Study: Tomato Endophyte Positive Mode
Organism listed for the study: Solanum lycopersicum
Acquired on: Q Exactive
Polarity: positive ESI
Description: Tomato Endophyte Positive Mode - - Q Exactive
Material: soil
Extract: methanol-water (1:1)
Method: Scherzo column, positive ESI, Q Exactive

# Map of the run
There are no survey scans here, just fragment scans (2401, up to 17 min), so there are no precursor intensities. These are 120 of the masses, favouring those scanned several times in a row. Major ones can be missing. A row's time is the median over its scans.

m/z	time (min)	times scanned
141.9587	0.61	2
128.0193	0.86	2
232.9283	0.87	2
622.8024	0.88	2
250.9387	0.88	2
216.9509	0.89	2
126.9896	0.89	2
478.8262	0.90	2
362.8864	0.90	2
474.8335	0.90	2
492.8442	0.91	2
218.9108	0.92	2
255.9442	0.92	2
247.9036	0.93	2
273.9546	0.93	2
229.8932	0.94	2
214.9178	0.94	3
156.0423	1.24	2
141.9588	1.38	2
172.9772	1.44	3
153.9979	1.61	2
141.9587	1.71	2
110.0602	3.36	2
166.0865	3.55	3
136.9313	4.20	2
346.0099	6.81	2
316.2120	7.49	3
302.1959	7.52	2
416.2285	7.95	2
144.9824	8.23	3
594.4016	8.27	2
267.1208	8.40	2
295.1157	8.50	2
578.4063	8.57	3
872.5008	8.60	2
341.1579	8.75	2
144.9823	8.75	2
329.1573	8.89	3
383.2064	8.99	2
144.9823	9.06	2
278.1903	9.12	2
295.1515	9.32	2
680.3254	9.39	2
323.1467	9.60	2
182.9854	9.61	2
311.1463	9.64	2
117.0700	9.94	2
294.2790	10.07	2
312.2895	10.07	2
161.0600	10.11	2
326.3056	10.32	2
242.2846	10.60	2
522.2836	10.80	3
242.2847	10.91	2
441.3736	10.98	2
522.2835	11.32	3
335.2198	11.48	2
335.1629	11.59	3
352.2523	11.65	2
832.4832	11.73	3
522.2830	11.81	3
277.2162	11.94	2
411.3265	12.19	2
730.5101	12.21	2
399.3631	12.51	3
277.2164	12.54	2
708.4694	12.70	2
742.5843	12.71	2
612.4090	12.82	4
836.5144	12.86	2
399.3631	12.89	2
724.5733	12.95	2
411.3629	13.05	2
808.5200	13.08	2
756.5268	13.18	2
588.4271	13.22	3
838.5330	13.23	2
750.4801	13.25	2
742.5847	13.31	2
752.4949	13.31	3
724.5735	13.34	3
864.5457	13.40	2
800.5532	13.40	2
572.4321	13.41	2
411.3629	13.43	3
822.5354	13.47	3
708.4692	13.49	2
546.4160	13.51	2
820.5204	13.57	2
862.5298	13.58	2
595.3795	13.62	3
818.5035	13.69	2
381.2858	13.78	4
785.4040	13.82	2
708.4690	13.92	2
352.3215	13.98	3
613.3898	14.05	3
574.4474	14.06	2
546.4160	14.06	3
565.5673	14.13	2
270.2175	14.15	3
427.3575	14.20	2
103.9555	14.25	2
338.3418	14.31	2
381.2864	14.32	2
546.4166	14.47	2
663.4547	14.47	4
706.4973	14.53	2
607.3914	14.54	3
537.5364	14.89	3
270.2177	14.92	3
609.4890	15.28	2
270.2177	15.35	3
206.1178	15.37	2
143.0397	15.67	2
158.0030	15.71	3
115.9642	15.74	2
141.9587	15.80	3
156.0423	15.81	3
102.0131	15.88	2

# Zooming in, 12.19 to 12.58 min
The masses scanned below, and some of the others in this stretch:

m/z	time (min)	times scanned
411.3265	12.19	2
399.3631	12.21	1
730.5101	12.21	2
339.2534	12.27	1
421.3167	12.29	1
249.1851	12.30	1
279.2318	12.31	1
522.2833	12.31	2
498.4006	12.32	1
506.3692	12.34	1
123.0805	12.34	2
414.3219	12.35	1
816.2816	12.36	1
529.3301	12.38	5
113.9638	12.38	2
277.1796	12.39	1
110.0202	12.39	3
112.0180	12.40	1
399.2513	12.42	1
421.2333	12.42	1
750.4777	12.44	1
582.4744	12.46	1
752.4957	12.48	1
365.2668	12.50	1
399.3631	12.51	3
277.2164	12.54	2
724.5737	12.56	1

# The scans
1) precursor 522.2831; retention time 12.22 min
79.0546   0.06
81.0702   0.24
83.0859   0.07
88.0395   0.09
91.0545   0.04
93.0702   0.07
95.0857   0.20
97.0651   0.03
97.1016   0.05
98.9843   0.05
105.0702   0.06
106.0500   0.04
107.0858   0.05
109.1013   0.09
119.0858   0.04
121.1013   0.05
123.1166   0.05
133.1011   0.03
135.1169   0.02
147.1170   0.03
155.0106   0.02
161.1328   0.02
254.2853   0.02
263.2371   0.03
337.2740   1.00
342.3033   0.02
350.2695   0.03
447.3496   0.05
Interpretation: The ion is C24H45NO9P+. Confidence 0.99. Class: Glycerophospholipids.
Peaks: 79.0546 = C6H7+; 81.0702 = C6H9+; 83.0859 = C6H11+; 88.0395 = C3H6NO2+; 93.0702 = C7H9+; 95.0857 = C7H11+; 97.1016 = C7H13+; 98.9843 = H4O4P+; 105.0702 = C8H9+; 106.0500 = C3H8NO3+; 107.0858 = C8H11+; 109.1013 = C8H13+; 121.1013 = C9H13+; 123.1166 = C9H15+; 337.2740 = C21H37O3+

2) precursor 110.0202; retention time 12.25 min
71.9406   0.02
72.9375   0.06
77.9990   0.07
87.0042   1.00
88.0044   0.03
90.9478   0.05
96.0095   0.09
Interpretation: Likely inorganic or metal-containing ion. Confidence 0.92.

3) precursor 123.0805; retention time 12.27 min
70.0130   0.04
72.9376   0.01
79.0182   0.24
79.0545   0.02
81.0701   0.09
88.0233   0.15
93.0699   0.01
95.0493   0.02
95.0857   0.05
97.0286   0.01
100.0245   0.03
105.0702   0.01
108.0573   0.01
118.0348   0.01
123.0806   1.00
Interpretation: C8H11O+; most likely C8H10O as [M+H]+. No structure assigned. Confidence 1.00.
Ranked candidates for C8H10O [M+H]+: 0.13 4-Ethylphenol, CCc1ccc(O)cc1; 0.05 1-Phenylethanol, CC(O)c1ccccc1; 0.04 2-Methylbenzyl alcohol, Cc1ccccc1CO; 0.03 2,6-Xylenol, Cc1cccc(C)c1O; 0.75 other
Peaks: 79.0182 = C5H3O+ (loss of C3H8); 79.0545 = C6H7+ (loss of C2H4O); 81.0701 = C6H9+ (loss of C2H2O); 93.0699 = C7H9+ (loss of CH2O); 95.0493 = C6H7O+ (loss of C2H4); 95.0857 = C7H11+ (loss of CO); 105.0702 = C8H9+ (loss of H2O); 123.0806 = precursor

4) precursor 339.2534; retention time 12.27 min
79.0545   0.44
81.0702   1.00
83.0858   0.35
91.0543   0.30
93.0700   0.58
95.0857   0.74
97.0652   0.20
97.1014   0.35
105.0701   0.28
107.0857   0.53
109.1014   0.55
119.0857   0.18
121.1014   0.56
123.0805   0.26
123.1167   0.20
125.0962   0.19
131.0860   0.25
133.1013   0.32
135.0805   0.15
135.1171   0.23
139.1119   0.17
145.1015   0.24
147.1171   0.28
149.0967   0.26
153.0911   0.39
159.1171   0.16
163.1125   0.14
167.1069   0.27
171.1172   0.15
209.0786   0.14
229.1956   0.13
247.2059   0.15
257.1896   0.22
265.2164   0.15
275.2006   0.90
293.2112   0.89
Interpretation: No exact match. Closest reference: FA 18:2;O3 ([M+H-H2O]+ 311.2217), shifted by +28.0313 (+C2H4). Ion formula C20H35O4+. Probably C2H4 more (chain two carbons longer, or two methyls); the site is not known. Treat the relationship as a lead only.
Peaks: 79.0545 = C6H7+; 81.0702 = C6H9+; 83.0858 = C6H11+; 91.0543 = C7H7+; 93.0700 = C7H9+; 95.0857 = C7H11+; 97.0652 = C6H9O+; 97.1014 = C7H13+; 105.0701 = C8H9+; 107.0857 = C8H11+; 109.1014 = C8H13+; 119.0857 = C9H11+; 121.1014 = C9H13+; 123.0805 = C8H11O+; 123.1167 = C9H15+; 125.0962 = C8H13O+; 131.0860 = C10H11+; 133.1013 = C10H13+; 135.0805 = C9H11O+; 135.1171 = C10H15+; 139.1119 = C9H15O+; 145.1015 = C11H13+; 147.1171 = C11H15+; 149.0967 = C10H13O+; 159.1171 = C12H15+; 163.1125 = C11H15O+; 171.1172 = C13H15+; 229.1956 = C17H25+; 257.1896 = C18H25O+; 275.2006 = C18H27O2+; 293.2112 = C18H29O3+ (loss of C2H6O)

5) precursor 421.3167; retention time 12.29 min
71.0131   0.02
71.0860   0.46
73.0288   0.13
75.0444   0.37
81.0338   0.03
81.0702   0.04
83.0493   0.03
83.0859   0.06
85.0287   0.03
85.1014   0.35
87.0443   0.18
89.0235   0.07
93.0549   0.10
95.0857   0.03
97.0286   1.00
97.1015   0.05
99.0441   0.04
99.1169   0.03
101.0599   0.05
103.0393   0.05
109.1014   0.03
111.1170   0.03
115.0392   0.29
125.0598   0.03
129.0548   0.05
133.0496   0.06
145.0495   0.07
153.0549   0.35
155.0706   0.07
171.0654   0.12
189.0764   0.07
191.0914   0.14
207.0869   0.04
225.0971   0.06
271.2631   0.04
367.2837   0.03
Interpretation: C22H45O7+; most likely C22H44O7 as [M+H]+. No structure assigned. Confidence 0.92.
Ranked candidates for C22H44O7 [M+H]+: 0.14 CCCCCCCCCCCCCCOCC(O)COC1C(O)C(O)C(O)C1O (in silico); 0.86 other
Peaks: 71.0860 = C5H11+; 73.0288 = C3H5O2+; 75.0444 = C3H7O2+; 83.0859 = C6H11+; 85.1014 = C6H13+; 87.0443 = C4H7O2+; 89.0235 = C3H5O3+; 93.0549 = C3H9O3+; 97.0286 = C5H5O2+; 97.1015 = C7H13+; 101.0599 = C5H9O2+; 103.0393 = C4H7O3+; 115.0392 = C5H7O3+; 129.0548 = C6H9O3+; 133.0496 = C5H9O4+; 145.0495 = C6H9O4+; 153.0549 = C8H9O3+; 155.0706 = C8H11O3+; 171.0654 = C8H11O4+; 189.0764 = C8H13O5+; 191.0914 = C8H15O5+; 225.0971 = C8H17O7+; 271.2631 = C17H35O2+

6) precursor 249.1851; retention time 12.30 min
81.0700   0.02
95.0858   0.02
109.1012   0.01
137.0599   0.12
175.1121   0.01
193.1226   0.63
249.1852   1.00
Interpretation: C16H25O2+; most likely C16H24O2 as [M+H]+. No structure assigned. Confidence 0.96.
Ranked candidates for C16H24O2 [M+H]+: 0.38 3',5'-Bis(tert-butyl)-4'-hydroxyacetophenone, CC(=O)c1cc(C(C)(C)C)c(O)c(C(C)(C)C)c1; 0.62 other
Peaks: 137.0599 = C8H9O2+; 193.1226 = C12H17O2+ (loss of C4H8); 249.1852 = precursor

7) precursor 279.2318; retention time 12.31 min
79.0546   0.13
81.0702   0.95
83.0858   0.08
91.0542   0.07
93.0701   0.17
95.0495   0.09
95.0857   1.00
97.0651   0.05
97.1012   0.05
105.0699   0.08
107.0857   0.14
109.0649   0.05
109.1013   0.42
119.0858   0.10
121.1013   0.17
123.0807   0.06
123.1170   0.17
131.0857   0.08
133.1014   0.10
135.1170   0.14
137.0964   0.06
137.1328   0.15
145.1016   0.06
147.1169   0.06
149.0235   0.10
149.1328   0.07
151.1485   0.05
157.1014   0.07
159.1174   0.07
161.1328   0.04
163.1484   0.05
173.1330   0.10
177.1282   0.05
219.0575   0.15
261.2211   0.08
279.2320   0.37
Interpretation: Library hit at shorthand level: FA 18:3 | C18H30O2 | [M+H]+. (fatty acid).
Peaks: 79.0546 = C6H7+; 81.0702 = C6H9+; 83.0858 = C6H11+; 91.0542 = C7H7+; 93.0701 = C7H9+; 95.0857 = C7H11+; 97.0651 = C6H9O+; 97.1012 = C7H13+; 105.0699 = C8H9+; 107.0857 = C8H11+; 109.0649 = C7H9O+; 109.1013 = C8H13+; 119.0858 = C9H11+; 121.1013 = C9H13+; 123.0807 = C8H11O+; 123.1170 = C9H15+; 131.0857 = C10H11+; 133.1014 = C10H13+; 135.1170 = C10H15+; 137.0964 = C9H13O+; 137.1328 = C10H17+; 145.1016 = C11H13+; 147.1169 = C11H15+; 149.1328 = C11H17+; 151.1485 = C11H19+; 161.1328 = C12H17+; 163.1484 = C12H19+; 177.1282 = C12H17O+; 261.2211 = C18H29O+ (loss of H2O); 279.2320 = precursor

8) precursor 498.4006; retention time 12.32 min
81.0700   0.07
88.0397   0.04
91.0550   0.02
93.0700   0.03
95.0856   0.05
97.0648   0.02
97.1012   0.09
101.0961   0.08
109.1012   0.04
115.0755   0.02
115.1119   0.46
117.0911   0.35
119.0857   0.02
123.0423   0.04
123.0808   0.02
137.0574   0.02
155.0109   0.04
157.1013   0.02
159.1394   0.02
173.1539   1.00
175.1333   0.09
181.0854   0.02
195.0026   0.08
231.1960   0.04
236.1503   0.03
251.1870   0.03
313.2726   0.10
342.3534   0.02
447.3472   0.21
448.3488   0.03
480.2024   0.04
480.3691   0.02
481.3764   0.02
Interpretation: C25H56NO8+; most likely C25H52O8 as [M+NH4]+. No structure assigned. Confidence 0.92. Class: Organooxygen compounds.
Ranked candidates for C25H52O8 [M+NH4]+: 0.30 CCCCOCC(C)OCC(C)OCC(C)OCC(C)OCC(C)OCC(C)OCC(C)O; 0.05 CC(C)COC(C)COC(C)COC(C)COC(C)COC(C)COC(C)COC(C)CO; 0.04 CCCCOC(C)COC(C)COC(C)COC(C)COC(C)COC(C)COC(C)CO; 0.61 other
Peaks: 81.0700 = C6H9+; 95.0856 = C7H11+; 97.1012 = C7H13+; 101.0961 = C6H13O+; 115.1119 = C7H15O+; 117.0911 = C6H13O2+; 173.1539 = C10H21O2+; 175.1333 = C9H19O3+; 231.1960 = C13H27O3+

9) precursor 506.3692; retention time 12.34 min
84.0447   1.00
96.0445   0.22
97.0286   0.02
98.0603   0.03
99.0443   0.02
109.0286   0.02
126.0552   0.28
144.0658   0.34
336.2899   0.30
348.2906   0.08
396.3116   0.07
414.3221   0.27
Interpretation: C26H52NO8+; most likely C26H51NO8 as [M+H]+. No structure assigned. Confidence 0.91. Class: Organooxygen compounds.
Peaks: 84.0447 = C4H6NO+; 96.0445 = C5H6NO+; 126.0552 = C6H8NO2+; 144.0658 = C6H10NO3+; 396.3116 = C23H42NO4+; 414.3221 = C23H44NO5+ (loss of C3H8O3)

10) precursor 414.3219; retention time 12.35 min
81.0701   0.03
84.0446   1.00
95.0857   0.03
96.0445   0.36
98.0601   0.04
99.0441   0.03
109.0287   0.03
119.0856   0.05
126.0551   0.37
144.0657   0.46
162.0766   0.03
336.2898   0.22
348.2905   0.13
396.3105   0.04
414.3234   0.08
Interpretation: The ion is C23H44NO5+. Confidence 1.00.
Peaks: 84.0446 = C4H6NO+; 96.0445 = C5H6NO+; 119.0856 = C9H11+; 126.0551 = C6H8NO2+; 144.0657 = C6H10NO3+; 336.2898 = C21H38NO2+ (loss of C2H6O3); 348.2905 = C22H38NO2+; 396.3105 = C23H42NO4+ (loss of H2O); 414.3234 = precursor

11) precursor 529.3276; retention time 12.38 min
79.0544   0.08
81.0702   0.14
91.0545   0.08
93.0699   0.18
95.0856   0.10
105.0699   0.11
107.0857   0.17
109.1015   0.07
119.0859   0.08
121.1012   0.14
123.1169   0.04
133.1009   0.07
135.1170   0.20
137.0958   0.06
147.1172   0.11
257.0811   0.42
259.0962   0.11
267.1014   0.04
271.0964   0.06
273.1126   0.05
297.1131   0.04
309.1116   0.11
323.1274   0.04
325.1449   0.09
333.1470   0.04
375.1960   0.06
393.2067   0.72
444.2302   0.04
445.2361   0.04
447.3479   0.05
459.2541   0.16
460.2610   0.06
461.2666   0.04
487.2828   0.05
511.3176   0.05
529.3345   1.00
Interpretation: By mass alone: 147.1172 C11H15+, 135.1170 C10H15+, 133.1009 C10H13+, 123.1169 C9H15+, 121.1012 C9H13+, 119.0859 C9H11+, 109.1015 C8H13+, 107.0857 C8H11+, 105.0699 C8H9+, 95.0856 C7H11+, 93.0699 C7H9+, 91.0545 C7H7+, 81.0702 C6H9+, 79.0544 C6H7+. Tentative formulas, best first: C27H49N2O6S+ 0.15. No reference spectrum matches.

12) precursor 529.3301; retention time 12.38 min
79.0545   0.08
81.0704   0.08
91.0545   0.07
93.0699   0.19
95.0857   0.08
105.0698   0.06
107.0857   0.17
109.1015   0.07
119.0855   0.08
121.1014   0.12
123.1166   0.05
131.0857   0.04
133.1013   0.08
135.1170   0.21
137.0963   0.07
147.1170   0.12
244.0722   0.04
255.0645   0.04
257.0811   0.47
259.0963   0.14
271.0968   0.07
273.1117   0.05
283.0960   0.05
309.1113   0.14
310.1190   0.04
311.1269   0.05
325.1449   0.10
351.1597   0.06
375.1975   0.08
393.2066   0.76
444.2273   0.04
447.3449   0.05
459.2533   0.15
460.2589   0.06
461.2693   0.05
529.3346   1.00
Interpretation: Tentative formulas, best first: C35H45O4+ 0.60. If C35H45O4+: fragment formulas: 461.2693 C30H37O4+, 459.2533 C30H35O4+, 393.2066 C25H29O4+, 375.1975 C25H27O3+, 351.1597 C22H23O4+, 325.1449 C20H21O4+, 311.1269 C19H19O4+, 309.1113 C19H17O4+, 283.0960 C17H15O4+, 273.1117 C16H17O4+, 271.0968 C16H15O4+, 259.0963 C15H15O4+, 257.0811 C15H13O4+, 255.0645 C15H11O4+, 147.1170 C11H15+, 137.0963 C9H13O+, 135.1170 C10H15+, 133.1013 C10H13+, 131.0857 C10H11+, 123.1166 C9H15+, 121.1014 C9H13+, 119.0855 C9H11+, 109.1015 C8H13+, 107.0857 C8H11+, 105.0698 C8H9+, 95.0857 C7H11+, 93.0699 C7H9+, 91.0545 C7H7+, 81.0704 C6H9+, 79.0545 C6H7+. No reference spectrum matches.

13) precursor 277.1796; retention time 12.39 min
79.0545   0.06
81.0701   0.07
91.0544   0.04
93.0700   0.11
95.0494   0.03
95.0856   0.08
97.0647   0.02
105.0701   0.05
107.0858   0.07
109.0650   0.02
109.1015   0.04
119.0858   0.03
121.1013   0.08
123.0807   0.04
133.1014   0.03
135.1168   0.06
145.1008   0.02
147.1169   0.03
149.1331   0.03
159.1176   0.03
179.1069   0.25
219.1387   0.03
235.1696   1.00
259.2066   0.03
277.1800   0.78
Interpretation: The ion is C17H25O3+. Confidence 1.00.
Peaks: 79.0545 = C6H7+; 81.0701 = C6H9+; 91.0544 = C7H7+; 93.0700 = C7H9+; 95.0856 = C7H11+; 105.0701 = C8H9+; 107.0858 = C8H11+; 121.1013 = C9H13+; 135.1168 = C10H15+; 179.1069 = C11H15O2+ (loss of C6H10O); 235.1696 = C15H23O2+ (loss of C2H2O); 277.1800 = precursor

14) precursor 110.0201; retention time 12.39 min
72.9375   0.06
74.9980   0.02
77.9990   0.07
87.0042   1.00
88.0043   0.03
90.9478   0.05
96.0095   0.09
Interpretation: Likely inorganic or metal-containing ion. Confidence 0.92.

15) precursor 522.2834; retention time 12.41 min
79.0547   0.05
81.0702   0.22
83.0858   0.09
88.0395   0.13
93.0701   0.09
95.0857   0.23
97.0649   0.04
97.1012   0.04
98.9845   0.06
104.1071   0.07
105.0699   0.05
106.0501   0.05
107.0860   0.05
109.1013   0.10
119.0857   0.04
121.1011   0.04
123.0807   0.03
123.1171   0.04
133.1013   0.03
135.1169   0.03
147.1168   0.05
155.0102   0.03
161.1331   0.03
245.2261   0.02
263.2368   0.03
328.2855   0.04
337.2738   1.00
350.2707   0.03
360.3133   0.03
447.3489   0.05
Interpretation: Likely the lipid LPS 18:2 (C24H44NO9P, [M+H]+). Confidence 0.82.
Peaks: 79.0547 = C6H7+; 81.0702 = C6H9+; 83.0858 = C6H11+; 88.0395 = C3H6NO2+; 93.0701 = C7H9+; 95.0857 = C7H11+; 98.9845 = H4O4P+; 104.1071 = C5H14NO+; 105.0699 = C8H9+; 106.0501 = C3H8NO3+; 107.0860 = C8H11+; 109.1013 = C8H13+; 147.1168 = C11H15+; 337.2738 = C21H37O3+

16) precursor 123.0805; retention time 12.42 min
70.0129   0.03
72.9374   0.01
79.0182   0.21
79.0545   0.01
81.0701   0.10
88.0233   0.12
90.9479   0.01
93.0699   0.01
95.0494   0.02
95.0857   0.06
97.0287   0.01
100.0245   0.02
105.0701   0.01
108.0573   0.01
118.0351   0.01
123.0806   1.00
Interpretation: C8H11O+; most likely C8H10O as [M+H]+. No structure assigned. Confidence 1.00.
Ranked candidates for C8H10O [M+H]+: 0.13 4-Ethylphenol, CCc1ccc(O)cc1; 0.05 1-Phenylethanol, CC(O)c1ccccc1; 0.04 2-Methylbenzyl alcohol, Cc1ccccc1CO; 0.03 2,6-Xylenol, Cc1cccc(C)c1O; 0.75 other
Peaks: 79.0182 = C5H3O+ (loss of C3H8); 79.0545 = C6H7+ (loss of C2H4O); 81.0701 = C6H9+ (loss of C2H2O); 95.0494 = C6H7O+ (loss of C2H4); 95.0857 = C7H11+ (loss of CO); 105.0701 = C8H9+ (loss of H2O); 123.0806 = precursor

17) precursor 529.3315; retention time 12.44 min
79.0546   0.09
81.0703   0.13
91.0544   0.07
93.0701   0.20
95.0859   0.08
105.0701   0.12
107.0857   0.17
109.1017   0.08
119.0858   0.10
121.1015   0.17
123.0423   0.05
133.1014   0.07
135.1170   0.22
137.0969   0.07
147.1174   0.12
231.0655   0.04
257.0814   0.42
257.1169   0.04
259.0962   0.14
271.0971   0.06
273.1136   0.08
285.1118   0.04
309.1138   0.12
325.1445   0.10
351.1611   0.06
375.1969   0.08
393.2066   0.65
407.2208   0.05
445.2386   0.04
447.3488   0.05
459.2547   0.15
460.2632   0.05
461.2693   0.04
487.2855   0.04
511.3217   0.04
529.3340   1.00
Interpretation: Tentative formulas, best first: C35H45O4+ 0.69. If C35H45O4+: peaks explained: 511.3217 C35H43O3+, 487.2855 C32H39O4+, 461.2693 C30H37O4+, 459.2547 C30H35O4+, 445.2386 C29H33O4+, 407.2208 C26H31O4+, 393.2066 C25H29O4+, 375.1969 C25H27O3+, 351.1611 C22H23O4+, 325.1445 C20H21O4+, 309.1138 C19H17O4+, 285.1118 C17H17O4+, 273.1136 C16H17O4+, 271.0971 C16H15O4+, 259.0962 C15H15O4+, 257.1169 C16H17O3+, 257.0814 C15H13O4+, 231.0655 C13H11O4+, 147.1174 C11H15+, 137.0969 C9H13O+, 135.1170 C10H15+, 133.1014 C10H13+, 121.1015 C9H13+, 119.0858 C9H11+, 109.1017 C8H13+, 107.0857 C8H11+, 105.0701 C8H9+, 95.0859 C7H11+, 93.0701 C7H9+, 91.0544 C7H7+, 81.0703 C6H9+, 79.0546 C6H7+. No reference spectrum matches.

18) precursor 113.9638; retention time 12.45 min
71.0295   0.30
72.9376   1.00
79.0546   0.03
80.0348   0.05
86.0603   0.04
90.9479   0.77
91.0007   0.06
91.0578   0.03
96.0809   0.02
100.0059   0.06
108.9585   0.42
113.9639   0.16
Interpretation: Reads as iron adduct ion (FeC2H4NO+). Confidence 0.97.

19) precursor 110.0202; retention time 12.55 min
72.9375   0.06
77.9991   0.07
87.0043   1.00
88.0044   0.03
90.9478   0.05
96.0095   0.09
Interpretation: Likely inorganic or metal-containing ion. Confidence 0.92.

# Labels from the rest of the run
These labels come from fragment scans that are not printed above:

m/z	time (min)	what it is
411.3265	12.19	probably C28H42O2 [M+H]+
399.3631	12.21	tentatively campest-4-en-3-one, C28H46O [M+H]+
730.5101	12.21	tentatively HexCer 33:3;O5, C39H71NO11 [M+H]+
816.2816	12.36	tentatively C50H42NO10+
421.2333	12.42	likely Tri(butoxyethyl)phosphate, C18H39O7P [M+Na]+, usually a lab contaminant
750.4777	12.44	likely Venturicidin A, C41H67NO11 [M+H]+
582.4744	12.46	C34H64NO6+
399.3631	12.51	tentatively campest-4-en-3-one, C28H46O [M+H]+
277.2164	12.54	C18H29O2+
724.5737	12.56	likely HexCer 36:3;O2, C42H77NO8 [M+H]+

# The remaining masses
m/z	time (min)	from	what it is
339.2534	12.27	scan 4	C20H35O4+
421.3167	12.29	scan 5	probably C22H44O7 [M+H]+
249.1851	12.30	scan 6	probably C16H24O2 [M+H]+
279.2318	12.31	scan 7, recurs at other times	putatively FA 18:3, C18H30O2 [M+H]+ (perhaps background, or a peak's tail)
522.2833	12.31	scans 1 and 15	likely LPS 18:2, C24H44NO9P [M+H]+
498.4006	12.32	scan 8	probably C25H52O8 [M+NH4]+
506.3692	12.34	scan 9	probably C26H51NO8 [M+H]+
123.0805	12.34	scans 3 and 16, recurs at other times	probably C8H10O [M+H]+ (perhaps background, or a peak's tail)
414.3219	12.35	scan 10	C23H44NO5+
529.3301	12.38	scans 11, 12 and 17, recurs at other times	unknown (perhaps background, or a peak's tail)
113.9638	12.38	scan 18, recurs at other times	probably an iron adduct ion (perhaps background, or a peak's tail)
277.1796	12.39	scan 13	C17H25O3+
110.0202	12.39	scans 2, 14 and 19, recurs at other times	probably an inorganic or metal-containing ion (perhaps background, or a peak's tail)
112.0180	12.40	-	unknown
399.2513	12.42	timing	probably [M+H]+ of the molecule that gives 421.2333 (likely Tri(butoxyethyl)phosphate), usually a lab contaminant
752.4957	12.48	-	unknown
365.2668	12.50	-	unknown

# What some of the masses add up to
- At 12.42 min, 2 masses probably come from one molecule, likely Tri(butoxyethyl)phosphate (C18H39O7P), usually a lab contaminant: 421.2333 [M+Na]+ and 399.2513 [M+H]+.